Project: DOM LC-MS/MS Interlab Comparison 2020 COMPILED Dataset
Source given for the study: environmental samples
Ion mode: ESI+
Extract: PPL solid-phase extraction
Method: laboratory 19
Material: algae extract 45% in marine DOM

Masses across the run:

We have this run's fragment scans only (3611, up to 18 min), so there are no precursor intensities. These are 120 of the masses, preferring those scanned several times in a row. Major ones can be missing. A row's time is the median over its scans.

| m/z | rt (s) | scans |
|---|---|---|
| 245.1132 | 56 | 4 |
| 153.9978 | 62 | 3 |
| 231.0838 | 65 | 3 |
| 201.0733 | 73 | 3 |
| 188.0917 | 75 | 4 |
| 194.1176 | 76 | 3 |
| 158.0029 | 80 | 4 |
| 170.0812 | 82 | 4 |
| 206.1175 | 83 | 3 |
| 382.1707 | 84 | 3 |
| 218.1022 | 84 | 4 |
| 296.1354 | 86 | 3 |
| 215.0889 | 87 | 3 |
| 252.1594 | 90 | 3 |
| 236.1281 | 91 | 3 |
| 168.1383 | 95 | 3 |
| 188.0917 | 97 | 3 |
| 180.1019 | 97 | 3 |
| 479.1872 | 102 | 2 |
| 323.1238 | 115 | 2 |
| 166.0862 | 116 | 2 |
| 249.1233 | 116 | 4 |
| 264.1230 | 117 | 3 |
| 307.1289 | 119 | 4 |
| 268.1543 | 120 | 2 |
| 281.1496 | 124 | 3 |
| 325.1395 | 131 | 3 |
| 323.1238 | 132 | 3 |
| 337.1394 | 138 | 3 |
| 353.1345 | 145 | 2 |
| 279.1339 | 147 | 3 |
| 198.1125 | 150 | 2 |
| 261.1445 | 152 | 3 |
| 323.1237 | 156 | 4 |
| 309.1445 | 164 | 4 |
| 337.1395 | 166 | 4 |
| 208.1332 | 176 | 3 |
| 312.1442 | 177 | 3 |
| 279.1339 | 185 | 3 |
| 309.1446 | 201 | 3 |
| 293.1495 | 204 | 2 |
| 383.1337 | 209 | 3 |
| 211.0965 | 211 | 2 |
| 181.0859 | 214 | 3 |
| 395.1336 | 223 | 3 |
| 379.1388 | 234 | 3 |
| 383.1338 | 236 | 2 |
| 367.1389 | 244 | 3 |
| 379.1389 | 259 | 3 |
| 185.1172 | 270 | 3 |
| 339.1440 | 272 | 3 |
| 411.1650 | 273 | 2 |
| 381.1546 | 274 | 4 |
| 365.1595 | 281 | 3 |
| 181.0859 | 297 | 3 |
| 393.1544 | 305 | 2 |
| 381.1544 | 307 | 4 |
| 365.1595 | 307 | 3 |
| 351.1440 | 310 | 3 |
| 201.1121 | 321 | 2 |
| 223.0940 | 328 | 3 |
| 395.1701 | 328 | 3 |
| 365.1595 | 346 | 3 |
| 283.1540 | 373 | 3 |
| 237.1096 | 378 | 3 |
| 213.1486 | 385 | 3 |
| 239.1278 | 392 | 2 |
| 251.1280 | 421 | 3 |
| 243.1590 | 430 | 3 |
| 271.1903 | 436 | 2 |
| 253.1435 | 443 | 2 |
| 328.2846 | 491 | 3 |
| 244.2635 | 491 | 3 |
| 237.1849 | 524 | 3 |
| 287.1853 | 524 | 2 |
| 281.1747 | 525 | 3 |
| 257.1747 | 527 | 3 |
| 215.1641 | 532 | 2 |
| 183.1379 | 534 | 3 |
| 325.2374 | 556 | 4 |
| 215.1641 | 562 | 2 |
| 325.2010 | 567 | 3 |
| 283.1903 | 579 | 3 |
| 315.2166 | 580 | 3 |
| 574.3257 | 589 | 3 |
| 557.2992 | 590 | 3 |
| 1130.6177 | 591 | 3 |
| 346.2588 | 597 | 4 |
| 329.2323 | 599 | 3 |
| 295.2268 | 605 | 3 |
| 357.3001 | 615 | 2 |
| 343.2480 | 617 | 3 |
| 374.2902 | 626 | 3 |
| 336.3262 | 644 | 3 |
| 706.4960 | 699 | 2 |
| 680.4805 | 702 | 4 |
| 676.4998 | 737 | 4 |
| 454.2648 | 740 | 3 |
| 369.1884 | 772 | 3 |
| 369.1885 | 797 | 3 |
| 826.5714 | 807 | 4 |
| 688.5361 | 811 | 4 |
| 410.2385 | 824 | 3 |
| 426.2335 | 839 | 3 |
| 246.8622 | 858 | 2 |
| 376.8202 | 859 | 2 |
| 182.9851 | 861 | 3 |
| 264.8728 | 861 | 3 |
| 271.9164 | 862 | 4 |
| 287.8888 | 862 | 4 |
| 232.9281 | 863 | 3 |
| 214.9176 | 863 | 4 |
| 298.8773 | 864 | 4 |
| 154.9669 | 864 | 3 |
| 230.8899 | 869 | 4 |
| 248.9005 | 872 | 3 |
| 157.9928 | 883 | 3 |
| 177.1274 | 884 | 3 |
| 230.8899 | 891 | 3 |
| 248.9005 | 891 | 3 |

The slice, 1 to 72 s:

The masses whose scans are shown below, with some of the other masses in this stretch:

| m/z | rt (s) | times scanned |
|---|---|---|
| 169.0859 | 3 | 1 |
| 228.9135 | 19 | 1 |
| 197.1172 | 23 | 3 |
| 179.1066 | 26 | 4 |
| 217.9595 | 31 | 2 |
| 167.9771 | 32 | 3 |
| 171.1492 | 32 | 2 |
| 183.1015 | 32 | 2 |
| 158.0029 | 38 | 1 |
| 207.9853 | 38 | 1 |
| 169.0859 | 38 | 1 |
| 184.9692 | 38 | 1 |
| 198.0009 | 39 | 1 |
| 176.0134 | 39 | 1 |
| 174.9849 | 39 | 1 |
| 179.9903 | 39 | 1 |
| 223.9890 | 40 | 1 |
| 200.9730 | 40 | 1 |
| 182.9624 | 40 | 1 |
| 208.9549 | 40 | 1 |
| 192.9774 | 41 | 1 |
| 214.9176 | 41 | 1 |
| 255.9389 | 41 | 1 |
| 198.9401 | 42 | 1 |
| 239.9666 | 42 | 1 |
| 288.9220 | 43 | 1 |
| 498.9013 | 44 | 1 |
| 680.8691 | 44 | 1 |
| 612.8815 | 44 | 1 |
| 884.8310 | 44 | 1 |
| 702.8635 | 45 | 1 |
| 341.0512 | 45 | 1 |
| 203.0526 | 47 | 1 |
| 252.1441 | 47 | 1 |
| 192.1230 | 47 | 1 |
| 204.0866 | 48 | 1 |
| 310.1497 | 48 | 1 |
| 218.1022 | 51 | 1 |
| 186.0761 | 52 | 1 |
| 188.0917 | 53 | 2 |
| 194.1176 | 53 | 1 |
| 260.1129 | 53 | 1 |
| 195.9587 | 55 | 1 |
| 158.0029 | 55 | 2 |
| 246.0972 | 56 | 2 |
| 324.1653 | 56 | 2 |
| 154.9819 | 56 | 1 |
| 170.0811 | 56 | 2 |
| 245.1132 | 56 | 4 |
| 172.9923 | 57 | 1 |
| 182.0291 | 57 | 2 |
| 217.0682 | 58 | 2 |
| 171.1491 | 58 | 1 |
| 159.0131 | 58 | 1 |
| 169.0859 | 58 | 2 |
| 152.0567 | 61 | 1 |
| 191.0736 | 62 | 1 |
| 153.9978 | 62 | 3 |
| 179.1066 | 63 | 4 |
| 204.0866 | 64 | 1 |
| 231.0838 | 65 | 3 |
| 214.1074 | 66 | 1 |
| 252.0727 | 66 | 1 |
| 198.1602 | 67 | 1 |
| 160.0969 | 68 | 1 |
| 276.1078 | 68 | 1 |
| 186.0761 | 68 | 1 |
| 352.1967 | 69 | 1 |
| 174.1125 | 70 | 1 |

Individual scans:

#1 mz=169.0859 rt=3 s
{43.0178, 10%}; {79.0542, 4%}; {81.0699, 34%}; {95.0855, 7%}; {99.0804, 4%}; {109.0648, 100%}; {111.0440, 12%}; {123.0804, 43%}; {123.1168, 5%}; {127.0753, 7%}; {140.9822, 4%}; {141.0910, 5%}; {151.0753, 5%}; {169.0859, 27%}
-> Ion C9H13O3+, likely [M+H]+ of C9H12O3; structure open.
Possible structures for C9H12O3 [M+H]+ (probability): 3-methyl-2-(3-oxobutyl)-2H-furan-5-one, CC(=O)CCC1OC(=O)C=C1C (0.27); 3,5-dimethyl-5-(2-oxopropyl)furan-2-one, CC(=O)CC1(C)C=C(C)C(=O)O1 (0.14); CC(=O)CCC1=C(C)COC1=O (in silico) (0.05); other (0.54)
Assigned peaks: 169.0859: precursor; 151.0753: C9H11O2+; 141.0910: C8H13O2+; 127.0753: C7H11O2+; 111.0440: C6H7O2+; 109.0648: C7H9O+; 95.0855: C7H11+; 81.0699: C6H9+; 43.0178: C2H3O+

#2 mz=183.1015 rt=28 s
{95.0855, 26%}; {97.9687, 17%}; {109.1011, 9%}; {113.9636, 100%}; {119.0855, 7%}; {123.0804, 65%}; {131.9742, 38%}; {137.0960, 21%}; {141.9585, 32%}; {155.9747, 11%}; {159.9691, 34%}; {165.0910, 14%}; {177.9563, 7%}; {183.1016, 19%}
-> Composition C10H15O3+; not identified further. This scan alone may not settle the call. Much of the strong signal is not assigned to this ion.

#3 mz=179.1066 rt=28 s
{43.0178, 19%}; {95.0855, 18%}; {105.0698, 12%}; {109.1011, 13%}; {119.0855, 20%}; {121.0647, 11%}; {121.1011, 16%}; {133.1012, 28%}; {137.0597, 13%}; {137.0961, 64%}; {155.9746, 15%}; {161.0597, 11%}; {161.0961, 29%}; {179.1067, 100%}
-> Composition C11H15O2+; not identified further. Likely class: Organooxygen compounds.
Assigned peaks: 179.1067: precursor; 161.0961: C11H13O+; 137.0597: C8H9O2+; 133.1012: C10H13+; 121.0647: C8H9O+; 119.0855: C9H11+; 109.1011: C8H13+; 105.0698: C8H9+; 95.0855: C7H11+; 43.0178: C2H3O+

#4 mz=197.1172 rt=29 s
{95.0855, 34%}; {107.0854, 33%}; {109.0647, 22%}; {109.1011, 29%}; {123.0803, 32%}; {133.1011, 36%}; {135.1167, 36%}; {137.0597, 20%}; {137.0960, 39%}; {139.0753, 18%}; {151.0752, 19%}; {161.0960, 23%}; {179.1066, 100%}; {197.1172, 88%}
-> [M+H]+ of C11H16O3, probably Loliolide, CC1(C)CC(O)CC2(C)OC(=O)C=C12. Likely class: Benzofurans.
Possible structures for C11H16O3 [M+H]+ (probability): Loliolide, CC1(C)CC(O)CC2(C)OC(=O)C=C12 (0.80); other (0.20)
Assigned peaks: 197.1172: precursor; 179.1066: C11H15O2+; 161.0960: C11H13O+; 151.0752: C9H11O2+; 139.0753: C8H11O2+; 137.0597: C8H9O2+; 135.1167: C10H15+; 133.1011: C10H13+; 109.1011: C8H13+; 109.0647: C7H9O+; 107.0854: C8H11+; 95.0855: C7H11+

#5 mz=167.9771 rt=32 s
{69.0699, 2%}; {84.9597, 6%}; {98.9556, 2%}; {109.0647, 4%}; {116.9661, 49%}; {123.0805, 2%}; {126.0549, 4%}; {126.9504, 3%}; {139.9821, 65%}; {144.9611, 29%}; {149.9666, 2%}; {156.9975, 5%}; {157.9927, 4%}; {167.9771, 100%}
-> Neutral losses: CO to 139.9821. No formula scored well. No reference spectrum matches.

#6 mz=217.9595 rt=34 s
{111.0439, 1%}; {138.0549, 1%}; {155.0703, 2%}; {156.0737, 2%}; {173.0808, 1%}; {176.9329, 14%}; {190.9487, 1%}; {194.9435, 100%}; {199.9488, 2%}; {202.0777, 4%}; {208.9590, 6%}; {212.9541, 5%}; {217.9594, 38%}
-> Probably not a sample metabolite as such: salt cluster ion, C4H7NO3NaK2+.

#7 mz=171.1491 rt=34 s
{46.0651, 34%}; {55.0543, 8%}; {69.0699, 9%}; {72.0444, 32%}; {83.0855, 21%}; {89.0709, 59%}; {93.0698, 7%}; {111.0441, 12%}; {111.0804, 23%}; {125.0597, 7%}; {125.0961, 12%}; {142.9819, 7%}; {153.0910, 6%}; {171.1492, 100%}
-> Ion C9H19N2O+, likely [M+H]+ of C9H18N2O; structure open.
Possible structures for C9H18N2O [M+H]+ (probability): 3-Cyclohexyl-1,1-dimethylurea, CN(C)C(=O)NC1CCCCC1 (0.38); other (0.62)
Assigned peaks: 171.1492: precursor; 125.0961: C8H13O+; 111.0804: C7H11O+; 93.0698: C7H9+; 89.0709: C3H9N2O+; 83.0855: C6H11+; 72.0444: C3H6NO+; 69.0699: C5H9+; 55.0543: C4H7+; 46.0651: C2H8N+

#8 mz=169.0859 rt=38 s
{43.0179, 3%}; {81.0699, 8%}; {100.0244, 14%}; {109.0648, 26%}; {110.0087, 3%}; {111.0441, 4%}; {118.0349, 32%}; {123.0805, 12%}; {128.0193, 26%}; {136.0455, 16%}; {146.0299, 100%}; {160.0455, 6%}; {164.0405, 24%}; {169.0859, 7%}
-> Composition C9H13O3+; not identified further. This scan alone may not settle the call. Much of the strong signal is not assigned to this ion.

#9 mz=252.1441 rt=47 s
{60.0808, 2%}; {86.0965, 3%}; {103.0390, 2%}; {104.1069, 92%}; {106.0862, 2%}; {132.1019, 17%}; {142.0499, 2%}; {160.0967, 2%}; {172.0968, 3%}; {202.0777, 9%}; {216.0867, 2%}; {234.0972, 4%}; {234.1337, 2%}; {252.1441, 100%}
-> Ion formula probably C10H22NO6+.
Assigned peaks: 252.1441: precursor; 132.1019: C6H14NO2+; 104.1069: C5H14NO+

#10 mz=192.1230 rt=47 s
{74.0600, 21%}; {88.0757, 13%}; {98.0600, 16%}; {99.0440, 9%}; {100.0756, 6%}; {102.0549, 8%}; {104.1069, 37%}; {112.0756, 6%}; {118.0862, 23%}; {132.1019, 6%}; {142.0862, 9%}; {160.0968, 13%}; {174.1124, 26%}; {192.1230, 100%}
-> Ion C8H18NO4+, likely [M+H]+ of C8H17NO4; structure open.
Assigned peaks: 192.1230: precursor; 174.1124: C8H16NO3+; 160.0968: C7H14NO3+; 142.0862: C7H12NO2+; 132.1019: C6H14NO2+; 118.0862: C5H12NO2+; 112.0756: C6H10NO+; 104.1069: C5H14NO+; 102.0549: C4H8NO2+; 100.0756: C5H10NO+; 99.0440: C5H7O2+; 98.0600: C5H8NO+; 88.0757: C4H10NO+; 74.0600: C3H8NO+

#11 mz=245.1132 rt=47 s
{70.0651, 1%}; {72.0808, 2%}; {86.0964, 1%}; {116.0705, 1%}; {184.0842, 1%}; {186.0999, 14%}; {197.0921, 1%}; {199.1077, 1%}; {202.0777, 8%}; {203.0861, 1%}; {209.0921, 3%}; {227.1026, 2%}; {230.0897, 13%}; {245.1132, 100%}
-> [M+H]+ of C10H16N2O5; best candidate, uncertain: palythine, COC1C(=N)CC(O)(CO)CC1=NCC(=O)O. Likely class: Carboxylic acids and derivatives.
Possible structures for C10H16N2O5 [M+H]+ (probability): palythine, COC1C(=N)CC(O)(CO)CC1=NCC(=O)O (0.66); other (0.34)
Assigned peaks: 245.1132: precursor; 230.0897: C9H14N2O5+•; 227.1026: C10H15N2O4+; 209.0921: C10H13N2O3+; 199.1077: C9H15N2O3+; 197.0921: C9H13N2O3+; 116.0705: C5H10NO2+; 86.0964: C5H12N+; 72.0808: C4H10N+; 70.0651: C4H8N+

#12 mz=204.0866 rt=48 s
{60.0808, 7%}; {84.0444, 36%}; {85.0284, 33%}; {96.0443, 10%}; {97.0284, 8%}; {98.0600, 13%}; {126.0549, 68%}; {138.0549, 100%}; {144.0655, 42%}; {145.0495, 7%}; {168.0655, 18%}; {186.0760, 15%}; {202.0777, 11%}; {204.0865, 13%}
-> Composition C8H14NO5+; not identified further.
Assigned peaks: 204.0865: precursor; 186.0760: C8H12NO4+; 168.0655: C8H10NO3+; 145.0495: C6H9O4+; 144.0655: C6H10NO3+; 138.0549: C7H8NO2+; 126.0549: C6H8NO2+; 98.0600: C5H8NO+; 97.0284: C5H5O2+; 96.0443: C5H6NO+; 85.0284: C4H5O2+; 84.0444: C4H6NO+; 60.0808: C3H10N+

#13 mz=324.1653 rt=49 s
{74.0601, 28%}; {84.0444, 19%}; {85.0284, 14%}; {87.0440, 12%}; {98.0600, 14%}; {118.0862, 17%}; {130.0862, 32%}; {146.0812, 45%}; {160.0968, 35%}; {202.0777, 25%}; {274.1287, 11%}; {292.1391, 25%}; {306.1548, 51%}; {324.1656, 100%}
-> Ion C13H26NO8+, likely [M+H]+ of C13H25NO8; structure open.
Assigned peaks: 324.1656: precursor; 306.1548: C13H24NO7+; 292.1391: C12H22NO7+; 274.1287: C12H20NO6+; 160.0968: C7H14NO3+; 146.0812: C6H12NO3+; 130.0862: C6H12NO2+; 118.0862: C5H12NO2+; 98.0600: C5H8NO+; 87.0440: C4H7O2+; 85.0284: C4H5O2+; 84.0444: C4H6NO+; 74.0601: C3H8NO+

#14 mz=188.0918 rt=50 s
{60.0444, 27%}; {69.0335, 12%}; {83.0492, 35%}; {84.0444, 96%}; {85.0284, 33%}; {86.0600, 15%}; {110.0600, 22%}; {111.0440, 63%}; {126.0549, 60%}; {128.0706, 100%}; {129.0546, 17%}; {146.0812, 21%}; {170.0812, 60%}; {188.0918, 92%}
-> Composition C8H14NO4+; not identified further. Likely class: Organooxygen compounds.
Assigned peaks: 188.0918: precursor; 170.0812: C8H12NO3+; 146.0812: C6H12NO3+; 129.0546: C6H9O3+; 128.0706: C6H10NO2+; 126.0549: C6H8NO2+; 111.0440: C6H7O2+; 110.0600: C6H8NO+; 86.0600: C4H8NO+; 85.0284: C4H5O2+; 84.0444: C4H6NO+; 83.0492: C5H7O+; 69.0335: C4H5O+; 60.0444: C2H6NO+

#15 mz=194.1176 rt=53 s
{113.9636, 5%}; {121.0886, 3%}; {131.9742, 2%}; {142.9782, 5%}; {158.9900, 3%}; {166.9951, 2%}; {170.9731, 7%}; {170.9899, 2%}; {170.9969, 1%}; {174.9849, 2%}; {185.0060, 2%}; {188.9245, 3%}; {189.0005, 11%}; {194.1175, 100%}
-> Ion formula probably C11H16NO2+.

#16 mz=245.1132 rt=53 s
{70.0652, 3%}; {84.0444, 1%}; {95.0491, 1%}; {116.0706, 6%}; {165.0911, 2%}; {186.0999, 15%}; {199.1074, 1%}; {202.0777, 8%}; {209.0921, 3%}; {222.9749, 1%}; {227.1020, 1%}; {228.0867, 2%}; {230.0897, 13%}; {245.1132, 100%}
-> [M+H]+ of C10H16N2O5; best candidate, uncertain: palythine, COC1C(=N)CC(O)(CO)CC1=NCC(=O)O.
Possible structures for C10H16N2O5 [M+H]+ (probability): palythine, COC1C(=N)CC(O)(CO)CC1=NCC(=O)O (0.66); other (0.34)
Assigned peaks: 245.1132: precursor; 230.0897: C9H14N2O5+•; 228.0867: C10H14NO5+; 227.1020: C10H15N2O4+; 209.0921: C10H13N2O3+; 199.1074: C9H15N2O3+; 116.0706: C5H10NO2+; 95.0491: C6H7O+; 84.0444: C4H6NO+; 70.0652: C4H8N+

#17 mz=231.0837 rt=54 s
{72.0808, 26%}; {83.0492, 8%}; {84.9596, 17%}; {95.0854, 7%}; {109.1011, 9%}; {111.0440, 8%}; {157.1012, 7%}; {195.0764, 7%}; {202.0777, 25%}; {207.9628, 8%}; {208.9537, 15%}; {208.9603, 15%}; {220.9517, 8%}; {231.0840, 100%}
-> Ion formula probably C8H16NaO6+. This scan alone may not settle the call.

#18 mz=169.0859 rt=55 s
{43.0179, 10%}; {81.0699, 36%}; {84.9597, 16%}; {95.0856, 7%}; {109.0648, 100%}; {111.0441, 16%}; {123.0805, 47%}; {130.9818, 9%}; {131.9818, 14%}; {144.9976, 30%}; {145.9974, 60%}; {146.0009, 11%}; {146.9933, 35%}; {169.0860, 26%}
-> Composition C9H13O3+; not identified further.
Assigned peaks: 169.0860: precursor; 111.0441: C6H7O2+; 109.0648: C7H9O+; 95.0856: C7H11+; 81.0699: C6H9+; 43.0179: C2H3O+

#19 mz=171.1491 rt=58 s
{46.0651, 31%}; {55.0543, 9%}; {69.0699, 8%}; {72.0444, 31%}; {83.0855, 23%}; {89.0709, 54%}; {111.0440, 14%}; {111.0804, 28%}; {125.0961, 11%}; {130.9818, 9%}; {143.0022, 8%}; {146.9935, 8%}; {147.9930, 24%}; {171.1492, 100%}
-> Ion C9H19N2O+, likely [M+H]+ of C9H18N2O; structure open.
Possible structures for C9H18N2O [M+H]+ (probability): 3-Cyclohexyl-1,1-dimethylurea, CN(C)C(=O)NC1CCCCC1 (0.37); other (0.63)
Assigned peaks: 171.1492: precursor; 125.0961: C8H13O+; 111.0804: C7H11O+; 89.0709: C3H9N2O+; 83.0855: C6H11+; 72.0444: C3H6NO+; 69.0699: C5H9+; 55.0543: C4H7+; 46.0651: C2H8N+

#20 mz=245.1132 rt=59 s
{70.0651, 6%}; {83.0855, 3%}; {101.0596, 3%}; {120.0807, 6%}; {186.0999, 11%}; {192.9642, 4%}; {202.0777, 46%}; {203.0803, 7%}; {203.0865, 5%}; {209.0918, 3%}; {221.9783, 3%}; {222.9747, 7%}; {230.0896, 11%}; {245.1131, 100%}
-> Composition C10H17N2O5+; not identified further.

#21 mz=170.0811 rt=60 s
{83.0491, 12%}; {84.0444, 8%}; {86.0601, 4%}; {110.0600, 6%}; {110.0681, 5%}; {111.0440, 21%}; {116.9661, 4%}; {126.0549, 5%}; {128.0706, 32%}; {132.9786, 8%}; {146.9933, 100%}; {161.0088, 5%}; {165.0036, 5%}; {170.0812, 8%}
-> Composition C8H12NO3+; not identified further.

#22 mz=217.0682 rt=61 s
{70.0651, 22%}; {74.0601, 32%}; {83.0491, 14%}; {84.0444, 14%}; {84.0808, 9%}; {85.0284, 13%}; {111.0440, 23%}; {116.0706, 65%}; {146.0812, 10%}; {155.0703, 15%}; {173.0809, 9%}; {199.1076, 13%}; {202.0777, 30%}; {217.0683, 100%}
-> By mass alone: 84.0444 C4H6NO+, 74.0601 C3H8NO+, 70.0651 C4H8N+. Possible markers: 84.0444 (glutamate or glutamine fragment), 70.0651 (proline immonium). No formula scored well. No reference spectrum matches.

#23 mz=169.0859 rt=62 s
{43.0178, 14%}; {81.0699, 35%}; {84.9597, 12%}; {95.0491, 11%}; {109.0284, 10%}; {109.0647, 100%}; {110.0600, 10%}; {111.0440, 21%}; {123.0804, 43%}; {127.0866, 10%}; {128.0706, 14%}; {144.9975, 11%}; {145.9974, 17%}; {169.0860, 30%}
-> Ion C9H13O3+, likely [M+H]+ of C9H12O3; structure open.
Assigned peaks: 169.0860: precursor; 111.0440: C6H7O2+; 109.0647: C7H9O+; 109.0284: C6H5O2+; 95.0491: C6H7O+; 81.0699: C6H9+; 43.0178: C2H3O+

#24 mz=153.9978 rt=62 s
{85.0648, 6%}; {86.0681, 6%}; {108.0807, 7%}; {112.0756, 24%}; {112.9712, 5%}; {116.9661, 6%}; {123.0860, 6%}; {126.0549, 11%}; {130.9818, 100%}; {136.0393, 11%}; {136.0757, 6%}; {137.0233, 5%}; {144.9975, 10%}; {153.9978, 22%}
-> Likely inorganic or metal-containing ion. This scan alone may not settle the call.

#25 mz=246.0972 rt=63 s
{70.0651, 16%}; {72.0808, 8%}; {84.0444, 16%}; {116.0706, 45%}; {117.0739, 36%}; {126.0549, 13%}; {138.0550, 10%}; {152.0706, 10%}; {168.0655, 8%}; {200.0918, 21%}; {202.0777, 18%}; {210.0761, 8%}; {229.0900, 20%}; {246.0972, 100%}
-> Composition C10H16NO6+; not identified further.
Assigned peaks: 246.0972: precursor; 210.0761: C10H12NO4+; 200.0918: C9H14NO4+; 168.0655: C8H10NO3+; 152.0706: C8H10NO2+; 138.0550: C7H8NO2+; 126.0549: C6H8NO2+; 116.0706: C5H10NO2+; 84.0444: C4H6NO+; 72.0808: C4H10N+; 70.0651: C4H8N+

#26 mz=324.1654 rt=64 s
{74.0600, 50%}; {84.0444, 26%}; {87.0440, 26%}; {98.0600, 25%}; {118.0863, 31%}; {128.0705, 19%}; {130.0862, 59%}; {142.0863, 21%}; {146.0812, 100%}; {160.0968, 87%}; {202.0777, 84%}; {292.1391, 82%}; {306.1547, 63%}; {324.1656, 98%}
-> Ion C13H26NO8+, likely [M+H]+ of C13H25NO8; structure open.
Assigned peaks: 324.1656: precursor; 306.1547: C13H24NO7+; 292.1391: C12H22NO7+; 160.0968: C7H14NO3+; 146.0812: C6H12NO3+; 142.0863: C7H12NO2+; 130.0862: C6H12NO2+; 128.0705: C6H10NO2+; 118.0863: C5H12NO2+; 98.0600: C5H8NO+; 87.0440: C4H7O2+; 84.0444: C4H6NO+; 74.0600: C3H8NO+

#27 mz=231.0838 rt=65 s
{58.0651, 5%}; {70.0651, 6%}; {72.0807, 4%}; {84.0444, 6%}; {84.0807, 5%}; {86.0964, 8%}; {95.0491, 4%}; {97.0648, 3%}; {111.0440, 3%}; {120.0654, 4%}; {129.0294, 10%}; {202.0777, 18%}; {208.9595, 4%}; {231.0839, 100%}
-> By mass alone: 120.0654 C4H10NO3+, 95.0491 C6H7O+, 84.0807 C5H10N+, 84.0444 C4H6NO+, 72.0807 C4H10N+, 70.0651 C4H8N+, 58.0651 C3H8N+. Possible markers: 84.0807 (lysine or pipecolate immonium), 84.0444 (glutamate or glutamine fragment), 70.0651 (proline immonium). No formula scored well. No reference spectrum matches.

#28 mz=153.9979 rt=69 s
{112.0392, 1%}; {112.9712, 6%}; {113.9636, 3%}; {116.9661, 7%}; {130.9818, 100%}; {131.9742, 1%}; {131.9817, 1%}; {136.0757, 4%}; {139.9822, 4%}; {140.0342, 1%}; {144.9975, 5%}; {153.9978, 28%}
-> Likely inorganic or metal-containing ion.

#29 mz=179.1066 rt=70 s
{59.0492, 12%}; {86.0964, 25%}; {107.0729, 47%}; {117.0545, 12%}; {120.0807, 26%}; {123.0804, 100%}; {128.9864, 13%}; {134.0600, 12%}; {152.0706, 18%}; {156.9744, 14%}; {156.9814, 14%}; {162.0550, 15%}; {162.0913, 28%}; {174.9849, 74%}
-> By mass alone: 120.0807 C8H10N+, 86.0964 C5H12N+, 59.0492 C3H7O+. Possible markers: 120.0807 (phenylalanine immonium), 86.0964 (leucine or isoleucine immonium). No formula scored well. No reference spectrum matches.

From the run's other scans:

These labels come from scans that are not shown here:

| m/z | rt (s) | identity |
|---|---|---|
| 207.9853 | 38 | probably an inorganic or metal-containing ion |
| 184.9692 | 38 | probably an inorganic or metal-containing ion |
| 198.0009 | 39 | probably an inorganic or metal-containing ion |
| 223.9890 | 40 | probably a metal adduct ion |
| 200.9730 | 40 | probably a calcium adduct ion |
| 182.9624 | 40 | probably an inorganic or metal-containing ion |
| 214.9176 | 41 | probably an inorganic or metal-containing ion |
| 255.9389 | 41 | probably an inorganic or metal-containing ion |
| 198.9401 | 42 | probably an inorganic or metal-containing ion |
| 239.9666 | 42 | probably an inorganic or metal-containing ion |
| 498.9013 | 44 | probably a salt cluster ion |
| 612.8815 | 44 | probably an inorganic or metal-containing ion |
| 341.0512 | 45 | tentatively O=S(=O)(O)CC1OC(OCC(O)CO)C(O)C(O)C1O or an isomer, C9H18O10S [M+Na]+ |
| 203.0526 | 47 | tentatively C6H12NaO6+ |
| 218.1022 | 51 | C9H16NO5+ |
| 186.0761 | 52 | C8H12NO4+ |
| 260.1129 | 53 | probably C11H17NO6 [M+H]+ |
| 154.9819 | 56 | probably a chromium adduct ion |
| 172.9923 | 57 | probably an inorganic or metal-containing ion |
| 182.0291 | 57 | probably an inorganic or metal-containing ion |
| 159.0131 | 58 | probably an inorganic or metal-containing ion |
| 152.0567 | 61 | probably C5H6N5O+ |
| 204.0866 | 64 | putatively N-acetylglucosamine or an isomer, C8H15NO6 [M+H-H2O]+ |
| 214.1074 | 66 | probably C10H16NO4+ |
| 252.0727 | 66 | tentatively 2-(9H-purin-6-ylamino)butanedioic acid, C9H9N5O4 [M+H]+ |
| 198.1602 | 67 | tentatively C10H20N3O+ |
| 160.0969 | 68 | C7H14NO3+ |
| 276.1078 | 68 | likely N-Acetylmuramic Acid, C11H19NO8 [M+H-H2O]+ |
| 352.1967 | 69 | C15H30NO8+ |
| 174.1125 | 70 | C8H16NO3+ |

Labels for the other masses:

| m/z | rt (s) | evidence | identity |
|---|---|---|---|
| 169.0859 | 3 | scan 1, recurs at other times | probably C9H12O3 [M+H]+ (perhaps background, or a peak's tail) |
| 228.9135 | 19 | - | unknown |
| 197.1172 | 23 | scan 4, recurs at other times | likely Loliolide, C11H16O3 [M+H]+ (perhaps background, or a peak's tail) |
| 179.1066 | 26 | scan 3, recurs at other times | C11H15O2+ (perhaps background, or a peak's tail) |
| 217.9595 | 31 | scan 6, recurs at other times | probably a salt cluster ion (perhaps background, or a peak's tail) |
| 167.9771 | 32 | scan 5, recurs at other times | unknown (perhaps background, or a peak's tail) |
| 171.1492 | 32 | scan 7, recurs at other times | probably C9H18N2O [M+H]+ (perhaps background, or a peak's tail) |
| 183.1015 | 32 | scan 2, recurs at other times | probably C10H15O3+ (the spectrum may be mixed) (perhaps background, or a peak's tail) |
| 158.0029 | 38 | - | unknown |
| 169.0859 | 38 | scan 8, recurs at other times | probably C9H13O3+ (the spectrum may be mixed) (perhaps background, or a peak's tail) |
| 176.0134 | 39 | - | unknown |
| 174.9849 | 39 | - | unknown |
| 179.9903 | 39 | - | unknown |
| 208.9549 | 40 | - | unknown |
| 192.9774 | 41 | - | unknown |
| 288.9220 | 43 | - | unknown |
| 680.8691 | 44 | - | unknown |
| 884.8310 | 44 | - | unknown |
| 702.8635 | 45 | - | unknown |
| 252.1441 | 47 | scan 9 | tentatively C10H22NO6+ |
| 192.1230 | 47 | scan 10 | probably C8H17NO4 [M+H]+ |
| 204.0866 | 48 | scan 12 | C8H14NO5+ |
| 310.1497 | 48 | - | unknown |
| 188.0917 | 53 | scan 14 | C8H14NO4+ |
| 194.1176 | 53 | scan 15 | tentatively C11H16NO2+ |
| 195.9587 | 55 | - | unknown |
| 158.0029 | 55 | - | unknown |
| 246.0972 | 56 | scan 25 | C10H16NO6+ |
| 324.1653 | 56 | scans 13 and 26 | probably C13H25NO8 [M+H]+ |
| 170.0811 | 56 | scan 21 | probably C8H12NO3+ |
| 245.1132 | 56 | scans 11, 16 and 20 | tentatively palythine, C10H16N2O5 [M+H]+ |
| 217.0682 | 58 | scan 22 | unknown |
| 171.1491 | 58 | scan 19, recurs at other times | probably C9H18N2O [M+H]+ (perhaps background, or a peak's tail) |
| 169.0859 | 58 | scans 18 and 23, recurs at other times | probably C9H12O3 [M+H]+ (perhaps background, or a peak's tail) |
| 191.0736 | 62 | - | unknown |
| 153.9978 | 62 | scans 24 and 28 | probably an inorganic or metal-containing ion |
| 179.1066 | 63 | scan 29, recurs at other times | unknown (perhaps background, or a peak's tail) |
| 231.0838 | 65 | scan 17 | tentatively C8H16NaO6+ |
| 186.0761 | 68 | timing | probably [M+H-2H2O]+ of the molecule that gives 204.0866 (putatively N-acetylglucosamine or an isomer) |

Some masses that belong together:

- At 64 s, 2 masses probably come from one molecule, putatively N-acetylglucosamine or an isomer (C8H15NO6): 204.0866 [M+H-H2O]+ and 186.0761 [M+H-2H2O]+.